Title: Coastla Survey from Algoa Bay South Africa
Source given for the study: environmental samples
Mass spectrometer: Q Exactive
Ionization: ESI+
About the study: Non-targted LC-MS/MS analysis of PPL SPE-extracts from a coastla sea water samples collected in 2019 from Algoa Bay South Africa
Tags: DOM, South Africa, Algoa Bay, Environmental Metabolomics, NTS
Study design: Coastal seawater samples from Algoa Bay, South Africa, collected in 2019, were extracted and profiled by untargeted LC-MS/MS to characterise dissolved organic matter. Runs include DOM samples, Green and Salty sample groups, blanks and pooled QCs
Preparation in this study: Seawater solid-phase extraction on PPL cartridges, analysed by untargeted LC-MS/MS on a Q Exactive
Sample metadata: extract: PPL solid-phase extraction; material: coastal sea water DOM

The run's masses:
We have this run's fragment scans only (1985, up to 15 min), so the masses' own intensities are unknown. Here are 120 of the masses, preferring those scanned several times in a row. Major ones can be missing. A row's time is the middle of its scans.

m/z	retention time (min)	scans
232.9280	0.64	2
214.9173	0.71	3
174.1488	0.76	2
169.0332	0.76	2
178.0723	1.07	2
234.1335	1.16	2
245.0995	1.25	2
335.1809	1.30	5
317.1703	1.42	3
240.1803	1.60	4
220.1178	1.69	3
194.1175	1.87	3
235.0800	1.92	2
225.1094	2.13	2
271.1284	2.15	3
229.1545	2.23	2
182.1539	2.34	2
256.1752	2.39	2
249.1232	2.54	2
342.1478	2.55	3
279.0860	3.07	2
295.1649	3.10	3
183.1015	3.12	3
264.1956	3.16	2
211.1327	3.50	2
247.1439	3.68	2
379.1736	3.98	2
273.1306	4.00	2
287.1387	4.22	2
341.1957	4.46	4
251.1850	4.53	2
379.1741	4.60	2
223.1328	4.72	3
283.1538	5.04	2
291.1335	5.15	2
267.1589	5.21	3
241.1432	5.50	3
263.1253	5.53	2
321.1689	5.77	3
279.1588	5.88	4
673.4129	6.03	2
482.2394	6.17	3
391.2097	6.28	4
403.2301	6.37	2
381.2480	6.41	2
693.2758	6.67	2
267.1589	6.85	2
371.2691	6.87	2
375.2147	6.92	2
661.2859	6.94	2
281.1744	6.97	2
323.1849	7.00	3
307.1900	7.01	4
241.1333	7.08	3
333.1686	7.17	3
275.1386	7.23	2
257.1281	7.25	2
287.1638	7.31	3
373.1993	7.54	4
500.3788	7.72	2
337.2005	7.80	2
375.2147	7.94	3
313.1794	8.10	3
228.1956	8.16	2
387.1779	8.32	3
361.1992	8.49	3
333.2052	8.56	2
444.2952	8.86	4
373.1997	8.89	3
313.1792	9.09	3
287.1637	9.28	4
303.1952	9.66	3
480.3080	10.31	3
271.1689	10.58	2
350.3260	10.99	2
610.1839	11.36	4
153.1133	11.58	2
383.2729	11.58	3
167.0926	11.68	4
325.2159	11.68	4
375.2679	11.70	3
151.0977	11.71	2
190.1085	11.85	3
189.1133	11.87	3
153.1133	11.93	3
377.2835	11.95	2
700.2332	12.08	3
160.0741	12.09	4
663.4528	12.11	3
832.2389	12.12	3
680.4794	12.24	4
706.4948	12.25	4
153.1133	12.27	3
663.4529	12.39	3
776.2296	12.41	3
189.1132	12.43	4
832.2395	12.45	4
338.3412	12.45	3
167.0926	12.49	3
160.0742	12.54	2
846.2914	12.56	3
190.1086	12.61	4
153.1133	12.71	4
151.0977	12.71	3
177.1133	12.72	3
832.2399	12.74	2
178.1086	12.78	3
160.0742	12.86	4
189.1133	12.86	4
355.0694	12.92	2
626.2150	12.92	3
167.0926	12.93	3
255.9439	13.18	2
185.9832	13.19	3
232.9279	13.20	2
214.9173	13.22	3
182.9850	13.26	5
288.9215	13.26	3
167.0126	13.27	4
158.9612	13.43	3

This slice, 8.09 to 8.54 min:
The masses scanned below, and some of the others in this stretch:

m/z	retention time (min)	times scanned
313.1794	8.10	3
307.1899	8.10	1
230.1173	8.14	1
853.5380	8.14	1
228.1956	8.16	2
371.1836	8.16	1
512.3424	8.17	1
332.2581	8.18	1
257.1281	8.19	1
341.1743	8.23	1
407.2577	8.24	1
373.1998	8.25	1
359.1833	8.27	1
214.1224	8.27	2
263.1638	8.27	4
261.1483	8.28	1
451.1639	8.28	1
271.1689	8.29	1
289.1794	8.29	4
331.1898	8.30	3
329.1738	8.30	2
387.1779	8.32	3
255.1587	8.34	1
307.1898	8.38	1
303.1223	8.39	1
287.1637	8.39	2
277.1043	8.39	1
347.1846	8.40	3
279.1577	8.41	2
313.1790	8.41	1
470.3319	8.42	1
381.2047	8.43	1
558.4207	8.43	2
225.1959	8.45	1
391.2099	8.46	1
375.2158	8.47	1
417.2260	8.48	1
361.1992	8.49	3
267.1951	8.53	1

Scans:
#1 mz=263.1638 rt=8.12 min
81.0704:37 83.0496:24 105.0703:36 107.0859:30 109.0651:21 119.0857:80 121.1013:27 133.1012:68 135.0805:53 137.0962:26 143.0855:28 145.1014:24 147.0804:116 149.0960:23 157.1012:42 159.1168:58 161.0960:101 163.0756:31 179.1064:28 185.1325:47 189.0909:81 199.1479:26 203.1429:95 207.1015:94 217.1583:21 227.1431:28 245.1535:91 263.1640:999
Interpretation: The ion is C16H23O3+.
Fragment ions:
  m/z 81.0704 C6H9+
  m/z 83.0496 C5H7O+
  m/z 105.0703 C8H9+
  m/z 107.0859 C8H11+
  m/z 109.0651 C7H9O+
  m/z 119.0857 C9H11+
  m/z 121.1013 C9H13+
  m/z 133.1012 C10H13+
  m/z 135.0805 C9H11O+
  m/z 137.0962 C9H13O+
  m/z 143.0855 C11H11+
  m/z 145.1014 C11H13+
  m/z 147.0804 C10H11O+
  m/z 149.0960 C10H13O+
  m/z 157.1012 C12H13+
  m/z 159.1168 C12H15+
  m/z 161.0960 C11H13O+
  m/z 163.0756 C10H11O2+
  m/z 179.1064 C11H15O2+ (C5H8O lost)
  m/z 185.1325 C14H17+ (C2H6O3 lost)
  m/z 189.0909 C12H13O2+ (C4H10O lost)
  m/z 199.1479 C15H19+ (CH2O2 + H2O lost)
  m/z 203.1429 C14H19O+ (C2H4O2 lost)
  m/z 207.1015 C12H15O3+ (C4H8 lost)
  m/z 217.1583 C15H21O+ (CH2O2 lost)
  m/z 227.1431 C16H19O+ (2 H2O lost)
  m/z 245.1535 C16H21O2+ (H2O lost)
  m/z 263.1640 C16H23O3+ precursor

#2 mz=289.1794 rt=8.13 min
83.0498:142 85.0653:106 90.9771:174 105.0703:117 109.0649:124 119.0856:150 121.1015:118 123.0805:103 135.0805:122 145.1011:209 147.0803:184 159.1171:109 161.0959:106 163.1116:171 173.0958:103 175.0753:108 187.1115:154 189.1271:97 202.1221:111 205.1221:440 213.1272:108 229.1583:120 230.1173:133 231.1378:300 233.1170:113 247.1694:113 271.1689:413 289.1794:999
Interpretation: The ion is C18H25O3+.
Fragment ions:
  m/z 83.0498 C5H7O+
  m/z 85.0653 C5H9O+
  m/z 105.0703 C8H9+
  m/z 109.0649 C7H9O+
  m/z 119.0856 C9H11+
  m/z 121.1015 C9H13+
  m/z 123.0805 C8H11O+
  m/z 135.0805 C9H11O+
  m/z 145.1011 C11H13+
  m/z 147.0803 C10H11O+
  m/z 159.1171 C12H15+
  m/z 161.0959 C11H13O+
  m/z 163.1116 C11H15O+
  m/z 173.0958 C12H13O+
  m/z 175.0753 C11H11O2+
  m/z 187.1115 C13H15O+
  m/z 189.1271 C13H17O+
  m/z 205.1221 C13H17O2+ (C5H8O lost)
  m/z 213.1272 C15H17O+ (C3H8O2 lost)
  m/z 229.1583 C16H21O+ (C2H4O2 lost)
  m/z 231.1378 C15H19O2+ (C3H6O lost)
  m/z 233.1170 C14H17O3+ (C4H8 lost)
  m/z 247.1694 C16H23O2+ (C2H2O lost)
  m/z 271.1689 C18H23O2+ (H2O lost)
  m/z 289.1794 C18H25O3+ precursor

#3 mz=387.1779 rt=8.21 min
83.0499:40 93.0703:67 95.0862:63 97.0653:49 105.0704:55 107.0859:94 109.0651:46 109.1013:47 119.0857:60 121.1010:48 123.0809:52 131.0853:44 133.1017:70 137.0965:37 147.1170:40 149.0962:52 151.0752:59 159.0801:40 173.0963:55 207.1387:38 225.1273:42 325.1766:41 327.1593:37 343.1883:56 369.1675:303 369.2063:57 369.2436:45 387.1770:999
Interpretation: Likely formula C20H28O6 ([M+Na]+, ion C20H28NaO6+).
Fragment ions:
  m/z 83.0499 C5H7O+
  m/z 93.0703 C7H9+
  m/z 95.0862 C7H11+
  m/z 97.0653 C6H9O+
  m/z 105.0704 C8H9+
  m/z 107.0859 C8H11+
  m/z 109.0651 C7H9O+
  m/z 109.1013 C8H13+
  m/z 119.0857 C9H11+
  m/z 121.1010 C9H13+
  m/z 123.0809 C8H11O+
  m/z 131.0853 C10H11+
  m/z 133.1017 C10H13+
  m/z 137.0965 C9H13O+
  m/z 147.1170 C11H15+
  m/z 149.0962 C10H13O+
  m/z 151.0752 C9H11O2+
  m/z 159.0801 C11H11O+
  m/z 173.0963 C12H13O+
  m/z 207.1387 C13H19O2+
  m/z 225.1273 C16H17O+
  m/z 327.1593 C20H23O4+
  m/z 343.1883 C19H28NaO4+ (CO2 lost)
  m/z 369.1675 C20H26NaO5+ (H2O lost)
  m/z 387.1770 C20H28NaO6+ precursor

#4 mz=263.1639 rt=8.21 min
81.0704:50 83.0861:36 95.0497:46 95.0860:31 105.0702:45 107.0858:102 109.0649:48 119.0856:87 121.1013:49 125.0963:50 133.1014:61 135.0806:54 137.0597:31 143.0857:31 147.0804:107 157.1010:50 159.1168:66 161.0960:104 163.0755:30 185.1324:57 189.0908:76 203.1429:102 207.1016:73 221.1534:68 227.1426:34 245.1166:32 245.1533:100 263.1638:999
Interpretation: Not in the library, but it fragments like Rupestonic acid (C=C(C(=O)O)C1CCC(C)C2CC(=O)C(C)=C2C1) offset by +14.0157 = +CH2. Formula C16H22O3, [M+H]+. The scaffold is a hypothesis.
Fragment ions:
  m/z 81.0704 C6H9+
  m/z 95.0497 C6H7O+
  m/z 95.0860 C7H11+
  m/z 105.0702 C8H9+
  m/z 107.0858 C8H11+
  m/z 109.0649 C7H9O+
  m/z 119.0856 C9H11+
  m/z 121.1013 C9H13+
  m/z 125.0963 C8H13O+
  m/z 133.1014 C10H13+
  m/z 135.0806 C9H11O+
  m/z 137.0597 C8H9O2+
  m/z 143.0857 C11H11+
  m/z 147.0804 C10H11O+
  m/z 157.1010 C12H13+
  m/z 159.1168 C12H15+
  m/z 161.0960 C11H13O+
  m/z 185.1324 C14H17+ (C2H6O3 lost)
  m/z 189.0908 C12H13O2+ (C4H10O lost)
  m/z 203.1429 C14H19O+ (C2H4O2 lost)
  m/z 227.1426 C16H19O+ (2 H2O lost)
  m/z 245.1533 C16H21O2+ (H2O lost)
  m/z 263.1638 C16H23O3+ precursor

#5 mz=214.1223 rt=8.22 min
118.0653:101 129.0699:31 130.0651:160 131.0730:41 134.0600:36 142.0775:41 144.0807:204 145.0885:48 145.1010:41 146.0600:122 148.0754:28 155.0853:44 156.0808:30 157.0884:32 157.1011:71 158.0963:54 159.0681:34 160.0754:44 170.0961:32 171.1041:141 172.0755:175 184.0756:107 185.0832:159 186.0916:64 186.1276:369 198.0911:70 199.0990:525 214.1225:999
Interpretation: The ion is C14H16NO+.
Fragment ions:
  m/z 118.0653 C8H8N+ (C6H8O lost)
  m/z 129.0699 C10H9+ (C4H7NO lost)
  m/z 130.0651 C9H8N+ (C5H8O lost)
  m/z 134.0600 C8H8NO+ (C6H8 lost)
  m/z 144.0807 C10H10N+ (C4H6O lost)
  m/z 145.1010 C11H13+ (C3H3NO lost)
  m/z 146.0600 C9H8NO+ (C5H8 lost)
  m/z 148.0754 C9H10NO+ (C5H6 lost)
  m/z 155.0853 C12H11+ (C2H5NO lost)
  m/z 156.0808 C11H10N+ (C3H6O lost)
  m/z 157.1011 C12H13+ (C2H3NO lost)
  m/z 158.0963 C11H12N+ (C3H4O lost)
  m/z 160.0754 C10H10NO+ (C4H6 lost)
  m/z 170.0961 C12H12N+ (C2H4O lost)
  m/z 171.1041 C12H13N+•
  m/z 172.0755 C11H10NO+ (C3H6 lost)
  m/z 184.0756 C12H10NO+ (C2H6 lost)
  m/z 185.0832 C12H11NO+•
  m/z 186.0916 C12H12NO+ (C2H4 lost)
  m/z 186.1276 C13H16N+ (CO lost)
  m/z 198.0911 C13H12NO+ (CH4 lost)
  m/z 199.0990 C13H13NO+•
  m/z 214.1225 C14H16NO+ precursor

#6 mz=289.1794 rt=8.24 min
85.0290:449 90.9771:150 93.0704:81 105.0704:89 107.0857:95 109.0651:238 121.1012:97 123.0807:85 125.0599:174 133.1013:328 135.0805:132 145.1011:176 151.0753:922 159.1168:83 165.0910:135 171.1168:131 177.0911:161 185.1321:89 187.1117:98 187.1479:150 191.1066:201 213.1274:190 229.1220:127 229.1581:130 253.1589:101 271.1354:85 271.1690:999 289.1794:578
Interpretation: The ion is C18H25O3+.
Fragment ions:
  m/z 85.0290 C4H5O2+
  m/z 93.0704 C7H9+
  m/z 105.0704 C8H9+
  m/z 107.0857 C8H11+
  m/z 109.0651 C7H9O+
  m/z 121.1012 C9H13+
  m/z 123.0807 C8H11O+
  m/z 125.0599 C7H9O2+
  m/z 133.1013 C10H13+
  m/z 135.0805 C9H11O+
  m/z 145.1011 C11H13+
  m/z 151.0753 C9H11O2+
  m/z 159.1168 C12H15+
  m/z 165.0910 C10H13O2+
  m/z 171.1168 C13H15+
  m/z 177.0911 C11H13O2+
  m/z 185.1321 C14H17+
  m/z 187.1117 C13H15O+
  m/z 187.1479 C14H19+
  m/z 191.1066 C12H15O2+ (C6H10O lost)
  m/z 213.1274 C15H17O+ (C3H8O2 lost)
  m/z 229.1220 C15H17O2+ (C3H8O lost)
  m/z 229.1581 C16H21O+ (C2H4O2 lost)
  m/z 253.1589 C18H21O+ (2 H2O lost)
  m/z 271.1690 C18H23O2+ (H2O lost)
  m/z 289.1794 C18H25O3+ precursor

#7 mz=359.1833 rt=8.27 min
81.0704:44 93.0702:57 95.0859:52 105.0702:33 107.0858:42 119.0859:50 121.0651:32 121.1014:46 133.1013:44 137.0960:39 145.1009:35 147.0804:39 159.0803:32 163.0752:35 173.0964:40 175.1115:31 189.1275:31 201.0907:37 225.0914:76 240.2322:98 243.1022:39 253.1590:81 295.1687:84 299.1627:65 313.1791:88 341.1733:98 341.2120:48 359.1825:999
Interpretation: Precursor loses H2O to 341.1733, CH2O2 to 313.1791, C2H4O2 to 299.1627, CH2O2 + H2O to 295.1687. Small ions: 145.1009 C11H13+, 137.0960 C9H13O+, 133.1013 C10H13+, 121.1014 C9H13+, 121.0651 C8H9O+, 119.0859 C9H11+, 107.0858 C8H11+, 105.0702 C8H9+, 95.0859 C7H11+, 93.0702 C7H9+, 81.0704 C6H9+.

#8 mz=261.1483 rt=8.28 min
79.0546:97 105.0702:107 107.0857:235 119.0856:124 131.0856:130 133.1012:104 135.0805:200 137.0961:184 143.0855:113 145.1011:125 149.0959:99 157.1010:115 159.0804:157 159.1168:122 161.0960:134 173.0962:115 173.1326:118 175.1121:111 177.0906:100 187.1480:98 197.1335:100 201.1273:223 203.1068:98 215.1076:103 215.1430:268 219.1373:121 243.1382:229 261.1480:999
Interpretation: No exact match. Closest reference: Dihydroartemisinin, CC1CCC2C(C)C(O)OC3OC4(C)CCC1C32OO4 ([M+H-2H2O]+ 249.1485), shifted by +12.0000 (+C). That gives C16H21O3+. The link is tentative.
Fragment ions:
  m/z 79.0546 C6H7+
  m/z 105.0702 C8H9+
  m/z 107.0857 C8H11+
  m/z 119.0856 C9H11+
  m/z 131.0856 C10H11+
  m/z 133.1012 C10H13+
  m/z 135.0805 C9H11O+
  m/z 143.0855 C11H11+
  m/z 145.1011 C11H13+
  m/z 149.0959 C10H13O+
  m/z 157.1010 C12H13+
  m/z 159.0804 C11H11O+
  m/z 159.1168 C12H15+
  m/z 161.0960 C11H13O+
  m/z 173.0962 C12H13O+ (C4H8O2 lost)
  m/z 173.1326 C13H17+ (C3H4O3 lost)
  m/z 175.1121 C12H15O+ (C4H6O2 lost)
  m/z 187.1480 C14H19+ (C2H2O3 lost)
  m/z 197.1335 C15H17+ (CH2O2 + H2O lost)
  m/z 201.1273 C14H17O+ (C2H4O2 lost)
  m/z 203.1068 C13H15O2+ (C3H6O lost)
  m/z 215.1430 C15H19O+ (CH2O2 lost)
  m/z 243.1382 C16H19O2+ (H2O lost)
  m/z 261.1480 C16H21O3+ precursor

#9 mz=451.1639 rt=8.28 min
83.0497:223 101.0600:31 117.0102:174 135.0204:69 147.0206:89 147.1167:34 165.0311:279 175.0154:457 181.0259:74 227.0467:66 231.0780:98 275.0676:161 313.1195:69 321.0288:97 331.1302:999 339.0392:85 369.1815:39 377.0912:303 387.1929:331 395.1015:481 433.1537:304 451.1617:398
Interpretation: Precursor loses H2O to 433.1537, C4H8 to 395.1015. Formula candidates: C19H33O8P2+ 0.66; C24H29NaO5P+ 0.09. Top candidate: [M+H]+ of C19H32O8P2. Under C19H33O8P2+: assigned product ions: 433.1537 C19H31O7P2+, 395.1015 C15H25O8P2+, 377.0912 C15H23O7P2+, 339.0392 C11H17O8P2+, 321.0288 C11H15O7P2+, 313.1195 C15H22O5P+, 231.0780 C10H16O4P+, 227.0467 C10H12O4P+, 181.0259 C5H10O5P+, 175.0154 C6H8O4P+, 165.0311 C5H10O4P+, 147.0206 C5H8O3P+, 135.0204 C4H8O3P+, 83.0497 C5H7O+.

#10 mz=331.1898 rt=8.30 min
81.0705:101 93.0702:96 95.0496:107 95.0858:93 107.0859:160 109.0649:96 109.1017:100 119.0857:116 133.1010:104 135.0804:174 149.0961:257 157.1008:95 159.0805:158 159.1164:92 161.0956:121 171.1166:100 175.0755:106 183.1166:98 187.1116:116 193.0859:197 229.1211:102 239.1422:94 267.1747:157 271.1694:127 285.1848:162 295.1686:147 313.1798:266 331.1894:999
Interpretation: The ion is C20H27O4+.
Fragment ions:
  m/z 81.0705 C6H9+
  m/z 93.0702 C7H9+
  m/z 95.0496 C6H7O+
  m/z 95.0858 C7H11+
  m/z 107.0859 C8H11+
  m/z 109.0649 C7H9O+
  m/z 109.1017 C8H13+
  m/z 119.0857 C9H11+
  m/z 133.1010 C10H13+
  m/z 135.0804 C9H11O+
  m/z 149.0961 C10H13O+
  m/z 157.1008 C12H13+
  m/z 159.0805 C11H11O+
  m/z 159.1164 C12H15+
  m/z 161.0956 C11H13O+
  m/z 171.1166 C13H15+
  m/z 175.0755 C11H11O2+
  m/z 183.1166 C14H15+
  m/z 187.1116 C13H15O+
  m/z 193.0859 C11H13O3+
  m/z 267.1747 C19H23O+ (CH2O2 + H2O lost)
  m/z 271.1694 C18H23O2+ (C2H4O2 lost)
  m/z 285.1848 C19H25O2+ (CH2O2 lost)
  m/z 313.1798 C20H25O3+ (H2O lost)
  m/z 331.1894 C20H27O4+ precursor

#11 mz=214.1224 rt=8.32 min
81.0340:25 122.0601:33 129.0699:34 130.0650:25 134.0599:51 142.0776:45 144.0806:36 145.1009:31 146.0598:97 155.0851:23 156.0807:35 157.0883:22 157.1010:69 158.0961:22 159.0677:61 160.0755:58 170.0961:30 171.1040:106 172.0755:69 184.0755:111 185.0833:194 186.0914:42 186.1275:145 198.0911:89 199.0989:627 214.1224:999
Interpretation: The ion is C14H16NO+.
Fragment ions:
  m/z 122.0601 C7H8NO+ (C7H8 lost)
  m/z 129.0699 C10H9+ (C4H7NO lost)
  m/z 134.0599 C8H8NO+ (C6H8 lost)
  m/z 144.0806 C10H10N+ (C4H6O lost)
  m/z 145.1009 C11H13+ (C3H3NO lost)
  m/z 146.0598 C9H8NO+ (C5H8 lost)
  m/z 156.0807 C11H10N+ (C3H6O lost)
  m/z 157.1010 C12H13+ (C2H3NO lost)
  m/z 160.0755 C10H10NO+ (C4H6 lost)
  m/z 170.0961 C12H12N+ (C2H4O lost)
  m/z 171.1040 C12H13N+•
  m/z 172.0755 C11H10NO+ (C3H6 lost)
  m/z 184.0755 C12H10NO+ (C2H6 lost)
  m/z 185.0833 C12H11NO+•
  m/z 186.0914 C12H12NO+ (C2H4 lost)
  m/z 186.1275 C13H16N+ (CO lost)
  m/z 198.0911 C13H12NO+ (CH4 lost)
  m/z 199.0989 C13H13NO+•
  m/z 214.1224 C14H16NO+ precursor

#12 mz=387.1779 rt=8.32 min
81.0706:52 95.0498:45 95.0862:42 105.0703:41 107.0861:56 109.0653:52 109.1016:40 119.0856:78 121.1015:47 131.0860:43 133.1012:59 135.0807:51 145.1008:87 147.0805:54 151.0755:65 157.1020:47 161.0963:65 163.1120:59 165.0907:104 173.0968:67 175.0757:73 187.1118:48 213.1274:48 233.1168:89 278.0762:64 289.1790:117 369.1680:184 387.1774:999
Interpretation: Likely formula C20H28O6 ([M+Na]+, ion C20H28NaO6+).
Fragment ions:
  m/z 81.0706 C6H9+
  m/z 95.0498 C6H7O+
  m/z 95.0862 C7H11+
  m/z 105.0703 C8H9+
  m/z 107.0861 C8H11+
  m/z 109.0653 C7H9O+
  m/z 109.1016 C8H13+
  m/z 119.0856 C9H11+
  m/z 121.1015 C9H13+
  m/z 131.0860 C10H11+
  m/z 133.1012 C10H13+
  m/z 135.0807 C9H11O+
  m/z 145.1008 C11H13+
  m/z 147.0805 C10H11O+
  m/z 151.0755 C9H11O2+
  m/z 157.1020 C12H13+
  m/z 161.0963 C11H13O+
  m/z 163.1120 C11H15O+
  m/z 165.0907 C10H13O2+
  m/z 173.0968 C12H13O+
  m/z 175.0757 C11H11O2+
  m/z 187.1118 C13H15O+
  m/z 213.1274 C15H17O+
  m/z 233.1168 C14H17O3+
  m/z 278.0762 C12H15NaO6+•
  m/z 289.1790 C16H26NaO3+ (C4H2O3 lost)
  m/z 369.1680 C20H26NaO5+ (H2O lost)
  m/z 387.1774 C20H28NaO6+ precursor

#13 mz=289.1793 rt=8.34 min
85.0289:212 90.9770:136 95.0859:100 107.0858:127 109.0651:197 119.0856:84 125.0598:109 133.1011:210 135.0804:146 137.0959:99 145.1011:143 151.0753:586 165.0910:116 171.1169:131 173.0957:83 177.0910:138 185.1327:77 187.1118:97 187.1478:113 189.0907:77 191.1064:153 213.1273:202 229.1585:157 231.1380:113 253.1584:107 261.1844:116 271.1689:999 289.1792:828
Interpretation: The ion is C18H25O3+.
Fragment ions:
  m/z 85.0289 C4H5O2+
  m/z 95.0859 C7H11+
  m/z 107.0858 C8H11+
  m/z 109.0651 C7H9O+
  m/z 119.0856 C9H11+
  m/z 125.0598 C7H9O2+
  m/z 133.1011 C10H13+
  m/z 135.0804 C9H11O+
  m/z 137.0959 C9H13O+
  m/z 145.1011 C11H13+
  m/z 151.0753 C9H11O2+
  m/z 165.0910 C10H13O2+
  m/z 171.1169 C13H15+
  m/z 173.0957 C12H13O+
  m/z 177.0910 C11H13O2+
  m/z 185.1327 C14H17+
  m/z 187.1118 C13H15O+
  m/z 187.1478 C14H19+
  m/z 189.0907 C12H13O2+
  m/z 191.1064 C12H15O2+ (C6H10O lost)
  m/z 213.1273 C15H17O+ (C3H8O2 lost)
  m/z 229.1585 C16H21O+ (C2H4O2 lost)
  m/z 231.1380 C15H19O2+ (C3H6O lost)
  m/z 253.1584 C18H21O+ (2 H2O lost)
  m/z 261.1844 C17H25O2+ (CO lost)
  m/z 271.1689 C18H23O2+ (H2O lost)
  m/z 289.1792 C18H25O3+ precursor

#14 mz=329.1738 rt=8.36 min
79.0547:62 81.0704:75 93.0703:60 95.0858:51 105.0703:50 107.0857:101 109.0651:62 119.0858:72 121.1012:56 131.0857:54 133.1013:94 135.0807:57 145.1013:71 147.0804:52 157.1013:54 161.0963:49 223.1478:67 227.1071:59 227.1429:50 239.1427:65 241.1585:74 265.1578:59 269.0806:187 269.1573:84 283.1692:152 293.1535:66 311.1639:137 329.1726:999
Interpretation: Precursor loses H2O to 311.1639, 2 H2O to 293.1535, CH2O2 to 283.1692, CH2O2 + H2O to 265.1578. Small ions: 157.1013 C12H13+, 145.1013 C11H13+, 135.0807 C9H11O+, 133.1013 C10H13+, 131.0857 C10H11+, 121.1012 C9H13+, 119.0858 C9H11+, 109.0651 C7H9O+, 107.0857 C8H11+, 105.0703 C8H9+, 95.0858 C7H11+, 93.0703 C7H9+, 81.0704 C6H9+, 79.0547 C6H7+.

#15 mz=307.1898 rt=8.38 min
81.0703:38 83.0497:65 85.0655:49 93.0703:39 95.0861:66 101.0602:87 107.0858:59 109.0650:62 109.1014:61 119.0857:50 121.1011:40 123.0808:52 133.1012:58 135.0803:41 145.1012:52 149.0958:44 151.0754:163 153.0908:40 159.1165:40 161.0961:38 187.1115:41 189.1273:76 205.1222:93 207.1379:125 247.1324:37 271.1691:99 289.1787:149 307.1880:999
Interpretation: Precursor loses 2 H2O to 271.1691. Small ions: 159.1165 C12H15+, 145.1012 C11H13+, 135.0803 C9H11O+, 133.1012 C10H13+, 123.0808 C8H11O+, 121.1011 C9H13+, 119.0857 C9H11+, 109.1014 C8H13+, 109.0650 C7H9O+, 107.0858 C8H11+, 101.0602 C5H9O2+, 95.0861 C7H11+, 93.0703 C7H9+, 85.0655 C5H9O+, 83.0497 C5H7O+, 81.0703 C6H9+.

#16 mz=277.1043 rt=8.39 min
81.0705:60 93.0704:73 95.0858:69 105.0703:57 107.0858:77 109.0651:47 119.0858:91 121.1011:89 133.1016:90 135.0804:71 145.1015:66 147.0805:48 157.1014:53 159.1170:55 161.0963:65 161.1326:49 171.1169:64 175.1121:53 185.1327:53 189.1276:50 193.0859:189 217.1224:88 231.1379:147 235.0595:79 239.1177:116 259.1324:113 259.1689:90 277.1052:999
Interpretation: Ion formula probably C13H18NaO5+.
Fragment ions:
  m/z 81.0705 C6H9+
  m/z 93.0704 C7H9+
  m/z 95.0858 C7H11+
  m/z 105.0703 C8H9+
  m/z 107.0858 C8H11+
  m/z 109.0651 C7H9O+
  m/z 119.0858 C9H11+
  m/z 121.1011 C9H13+
  m/z 133.1016 C10H13+
  m/z 135.0804 C9H11O+
  m/z 145.1015 C11H13+
  m/z 147.0805 C10H11O+
  m/z 157.1014 C12H13+
  m/z 159.1170 C12H15+
  m/z 161.0963 C11H13O+
  m/z 175.1121 C12H15O+
  m/z 193.0859 C11H13O3+ (C2H5NaO2 lost)
  m/z 277.1052 C13H18NaO5+ precursor

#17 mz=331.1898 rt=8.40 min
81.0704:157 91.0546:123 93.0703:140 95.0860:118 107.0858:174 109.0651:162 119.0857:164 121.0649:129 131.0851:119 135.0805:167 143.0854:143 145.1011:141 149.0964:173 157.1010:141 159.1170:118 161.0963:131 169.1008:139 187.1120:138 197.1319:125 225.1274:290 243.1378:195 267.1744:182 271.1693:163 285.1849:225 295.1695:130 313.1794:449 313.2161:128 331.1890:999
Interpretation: The ion is C20H27O4+.
Fragment ions:
  m/z 81.0704 C6H9+
  m/z 91.0546 C7H7+
  m/z 93.0703 C7H9+
  m/z 95.0860 C7H11+
  m/z 107.0858 C8H11+
  m/z 109.0651 C7H9O+
  m/z 119.0857 C9H11+
  m/z 121.0649 C8H9O+
  m/z 131.0851 C10H11+
  m/z 135.0805 C9H11O+
  m/z 143.0854 C11H11+
  m/z 145.1011 C11H13+
  m/z 149.0964 C10H13O+
  m/z 157.1010 C12H13+
  m/z 159.1170 C12H15+
  m/z 161.0963 C11H13O+
  m/z 169.1008 C13H13+
  m/z 187.1120 C13H15O+
  m/z 197.1319 C15H17+
  m/z 225.1274 C16H17O+
  m/z 243.1378 C16H19O2+ (C4H8O2 lost)
  m/z 267.1744 C19H23O+ (CH2O2 + H2O lost)
  m/z 271.1693 C18H23O2+ (C2H4O2 lost)
  m/z 285.1849 C19H25O2+ (CH2O2 lost)
  m/z 295.1695 C20H23O2+ (2 H2O lost)
  m/z 313.1794 C20H25O3+ (H2O lost)
  m/z 331.1890 C20H27O4+ precursor

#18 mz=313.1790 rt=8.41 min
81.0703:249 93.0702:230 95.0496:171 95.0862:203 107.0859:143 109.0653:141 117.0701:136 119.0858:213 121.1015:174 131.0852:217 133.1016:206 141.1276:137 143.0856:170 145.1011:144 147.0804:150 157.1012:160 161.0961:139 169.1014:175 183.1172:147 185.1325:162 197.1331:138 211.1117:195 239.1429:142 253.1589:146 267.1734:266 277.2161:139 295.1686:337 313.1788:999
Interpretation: The ion is C20H25O3+.
Fragment ions:
  m/z 81.0703 C6H9+
  m/z 93.0702 C7H9+
  m/z 95.0496 C6H7O+
  m/z 95.0862 C7H11+
  m/z 107.0859 C8H11+
  m/z 109.0653 C7H9O+
  m/z 117.0701 C9H9+
  m/z 119.0858 C9H11+
  m/z 121.1015 C9H13+
  m/z 131.0852 C10H11+
  m/z 133.1016 C10H13+
  m/z 141.1276 C9H17O+
  m/z 143.0856 C11H11+
  m/z 145.1011 C11H13+
  m/z 147.0804 C10H11O+
  m/z 157.1012 C12H13+
  m/z 161.0961 C11H13O+
  m/z 169.1014 C13H13+
  m/z 183.1172 C14H15+
  m/z 185.1325 C14H17+
  m/z 197.1331 C15H17+
  m/z 211.1117 C15H15O+
  m/z 239.1429 C17H19O+ (C3H6O2 lost)
  m/z 253.1589 C18H21O+ (C2H4O2 lost)
  m/z 313.1788 C20H25O3+ precursor

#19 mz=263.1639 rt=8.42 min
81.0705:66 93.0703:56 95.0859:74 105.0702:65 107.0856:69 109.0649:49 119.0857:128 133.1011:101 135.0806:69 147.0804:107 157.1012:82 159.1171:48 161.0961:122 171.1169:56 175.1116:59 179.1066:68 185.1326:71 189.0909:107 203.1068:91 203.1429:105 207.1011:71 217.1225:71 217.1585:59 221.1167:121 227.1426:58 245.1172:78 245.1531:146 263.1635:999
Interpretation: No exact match. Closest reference: artemisinin, CC1CCC2C(C)C(=O)OC3OC4(C)CCC1C32OO4 ([M+H-H2O]+ 265.1434), shifted by -1.9793 (+CH2 -O). Ion formula C16H23O3+. Treat the relationship as a lead only.
Fragment ions:
  m/z 81.0705 C6H9+
  m/z 93.0703 C7H9+
  m/z 95.0859 C7H11+
  m/z 105.0702 C8H9+
  m/z 107.0856 C8H11+
  m/z 109.0649 C7H9O+
  m/z 119.0857 C9H11+
  m/z 133.1011 C10H13+
  m/z 135.0806 C9H11O+
  m/z 147.0804 C10H11O+
  m/z 157.1012 C12H13+
  m/z 159.1171 C12H15+
  m/z 161.0961 C11H13O+
  m/z 171.1169 C13H15+ (C3H8O3 lost)
  m/z 175.1116 C12H15O+ (C4H8O2 lost)
  m/z 179.1066 C11H15O2+ (C5H8O lost)
  m/z 185.1326 C14H17+ (C2H6O3 lost)
  m/z 189.0909 C12H13O2+ (C4H10O lost)
  m/z 203.1429 C14H19O+ (C2H4O2 lost)
  m/z 207.1011 C12H15O3+ (C4H8 lost)
  m/z 217.1585 C15H21O+ (CH2O2 lost)
  m/z 227.1426 C16H19O+ (2 H2O lost)
  m/z 245.1531 C16H21O2+ (H2O lost)
  m/z 263.1635 C16H23O3+ precursor

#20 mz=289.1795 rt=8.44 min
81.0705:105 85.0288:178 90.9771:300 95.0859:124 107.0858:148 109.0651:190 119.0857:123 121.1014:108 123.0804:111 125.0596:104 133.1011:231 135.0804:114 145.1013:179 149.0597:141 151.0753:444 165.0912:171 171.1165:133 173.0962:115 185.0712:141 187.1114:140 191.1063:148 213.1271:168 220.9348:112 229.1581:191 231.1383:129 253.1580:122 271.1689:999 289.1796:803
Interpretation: Likely formula C18H24O3 ([M+H]+, ion C18H25O3+).
Fragment ions:
  m/z 81.0705 C6H9+
  m/z 85.0288 C4H5O2+
  m/z 95.0859 C7H11+
  m/z 107.0858 C8H11+
  m/z 109.0651 C7H9O+
  m/z 119.0857 C9H11+
  m/z 121.1014 C9H13+
  m/z 123.0804 C8H11O+
  m/z 125.0596 C7H9O2+
  m/z 133.1011 C10H13+
  m/z 135.0804 C9H11O+
  m/z 145.1013 C11H13+
  m/z 149.0597 C9H9O2+
  m/z 151.0753 C9H11O2+
  m/z 165.0912 C10H13O2+
  m/z 171.1165 C13H15+
  m/z 173.0962 C12H13O+
  m/z 187.1114 C13H15O+
  m/z 191.1063 C12H15O2+ (C6H10O lost)
  m/z 213.1271 C15H17O+ (C3H8O2 lost)
  m/z 229.1581 C16H21O+ (C2H4O2 lost)
  m/z 231.1383 C15H19O2+ (C3H6O lost)
  m/z 271.1689 C18H23O2+ (H2O lost)
  m/z 289.1796 C18H25O3+ precursor

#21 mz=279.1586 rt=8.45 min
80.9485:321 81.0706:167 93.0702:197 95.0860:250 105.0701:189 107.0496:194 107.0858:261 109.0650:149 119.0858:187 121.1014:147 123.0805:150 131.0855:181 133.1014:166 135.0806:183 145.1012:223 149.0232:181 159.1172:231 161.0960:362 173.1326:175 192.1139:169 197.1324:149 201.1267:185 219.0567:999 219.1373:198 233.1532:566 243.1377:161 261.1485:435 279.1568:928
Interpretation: The ion is C16H23O4+. Another ion of the same compound would help confirm this.
Fragment ions:
  m/z 81.0706 C6H9+
  m/z 93.0702 C7H9+
  m/z 95.0860 C7H11+
  m/z 105.0701 C8H9+
  m/z 107.0496 C7H7O+
  m/z 107.0858 C8H11+
  m/z 109.0650 C7H9O+
  m/z 119.0858 C9H11+
  m/z 121.1014 C9H13+
  m/z 123.0805 C8H11O+
  m/z 131.0855 C10H11+
  m/z 133.1014 C10H13+
  m/z 135.0806 C9H11O+
  m/z 145.1012 C11H13+
  m/z 149.0232 C8H5O3+
  m/z 159.1172 C12H15+
  m/z 161.0960 C11H13O+
  m/z 173.1326 C13H17+
  m/z 192.1139 C12H16O2+•
  m/z 197.1324 C15H17+
  m/z 233.1532 C15H21O2+ (CH2O2 lost)
  m/z 243.1377 C16H19O2+ (2 H2O lost)
  m/z 261.1485 C16H21O3+ (H2O lost)
  m/z 279.1568 C16H23O4+ precursor

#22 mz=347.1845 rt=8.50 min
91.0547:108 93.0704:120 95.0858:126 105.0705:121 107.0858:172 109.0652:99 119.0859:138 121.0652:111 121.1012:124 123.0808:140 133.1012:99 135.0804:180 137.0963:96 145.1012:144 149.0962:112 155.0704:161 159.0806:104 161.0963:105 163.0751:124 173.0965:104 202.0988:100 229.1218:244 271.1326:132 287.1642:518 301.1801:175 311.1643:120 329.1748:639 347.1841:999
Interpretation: The ion is C20H27O5+.
Fragment ions:
  m/z 91.0547 C7H7+
  m/z 93.0704 C7H9+
  m/z 95.0858 C7H11+
  m/z 105.0705 C8H9+
  m/z 107.0858 C8H11+
  m/z 109.0652 C7H9O+
  m/z 119.0859 C9H11+
  m/z 121.0652 C8H9O+
  m/z 121.1012 C9H13+
  m/z 123.0808 C8H11O+
  m/z 133.1012 C10H13+
  m/z 135.0804 C9H11O+
  m/z 137.0963 C9H13O+
  m/z 145.1012 C11H13+
  m/z 149.0962 C10H13O+
  m/z 155.0704 C8H11O3+
  m/z 159.0806 C11H11O+
  m/z 161.0963 C11H13O+
  m/z 163.0751 C10H11O2+
  m/z 173.0965 C12H13O+
  m/z 202.0988 C13H14O2+•
  m/z 229.1218 C15H17O2+
  m/z 271.1326 C17H19O3+ (C3H8O2 lost)
  m/z 287.1642 C18H23O3+ (C2H4O2 lost)
  m/z 301.1801 C19H25O3+ (CH2O2 lost)
  m/z 311.1643 C20H23O3+ (2 H2O lost)
  m/z 329.1748 C20H25O4+ (H2O lost)
  m/z 347.1841 C20H27O5+ precursor

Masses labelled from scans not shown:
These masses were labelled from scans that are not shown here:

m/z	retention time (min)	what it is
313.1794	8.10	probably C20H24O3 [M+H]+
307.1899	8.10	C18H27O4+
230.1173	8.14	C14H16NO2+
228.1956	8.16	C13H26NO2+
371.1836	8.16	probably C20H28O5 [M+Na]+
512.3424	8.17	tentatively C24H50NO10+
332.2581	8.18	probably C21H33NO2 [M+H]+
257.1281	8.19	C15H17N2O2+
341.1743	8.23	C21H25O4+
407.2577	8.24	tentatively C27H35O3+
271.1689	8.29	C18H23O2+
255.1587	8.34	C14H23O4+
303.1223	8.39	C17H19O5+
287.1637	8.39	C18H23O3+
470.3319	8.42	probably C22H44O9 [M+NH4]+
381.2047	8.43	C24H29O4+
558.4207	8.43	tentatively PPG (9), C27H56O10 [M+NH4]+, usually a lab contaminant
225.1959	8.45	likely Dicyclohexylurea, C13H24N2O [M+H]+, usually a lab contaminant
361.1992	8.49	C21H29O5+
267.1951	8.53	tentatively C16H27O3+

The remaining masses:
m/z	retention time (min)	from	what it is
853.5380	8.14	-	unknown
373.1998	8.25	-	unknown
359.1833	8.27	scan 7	unknown
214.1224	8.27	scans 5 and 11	C14H16NO+
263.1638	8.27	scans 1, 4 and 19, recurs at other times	probably C16H22O3 [M+H]+ (perhaps background, or a peak's tail)
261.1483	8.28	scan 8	C16H21O3+
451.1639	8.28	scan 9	unknown
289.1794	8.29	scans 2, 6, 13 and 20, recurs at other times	probably C18H24O3 [M+H]+ (perhaps background, or a peak's tail)
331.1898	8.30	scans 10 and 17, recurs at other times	C20H27O4+ (perhaps background, or a peak's tail)
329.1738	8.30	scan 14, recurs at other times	unknown (perhaps background, or a peak's tail)
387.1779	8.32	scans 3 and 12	probably C20H28O6 [M+Na]+
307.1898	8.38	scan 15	unknown
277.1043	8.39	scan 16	tentatively C13H18NaO5+
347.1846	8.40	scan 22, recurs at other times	C20H27O5+ (perhaps background, or a peak's tail)
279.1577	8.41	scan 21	probably C16H23O4+
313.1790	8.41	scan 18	C20H25O3+
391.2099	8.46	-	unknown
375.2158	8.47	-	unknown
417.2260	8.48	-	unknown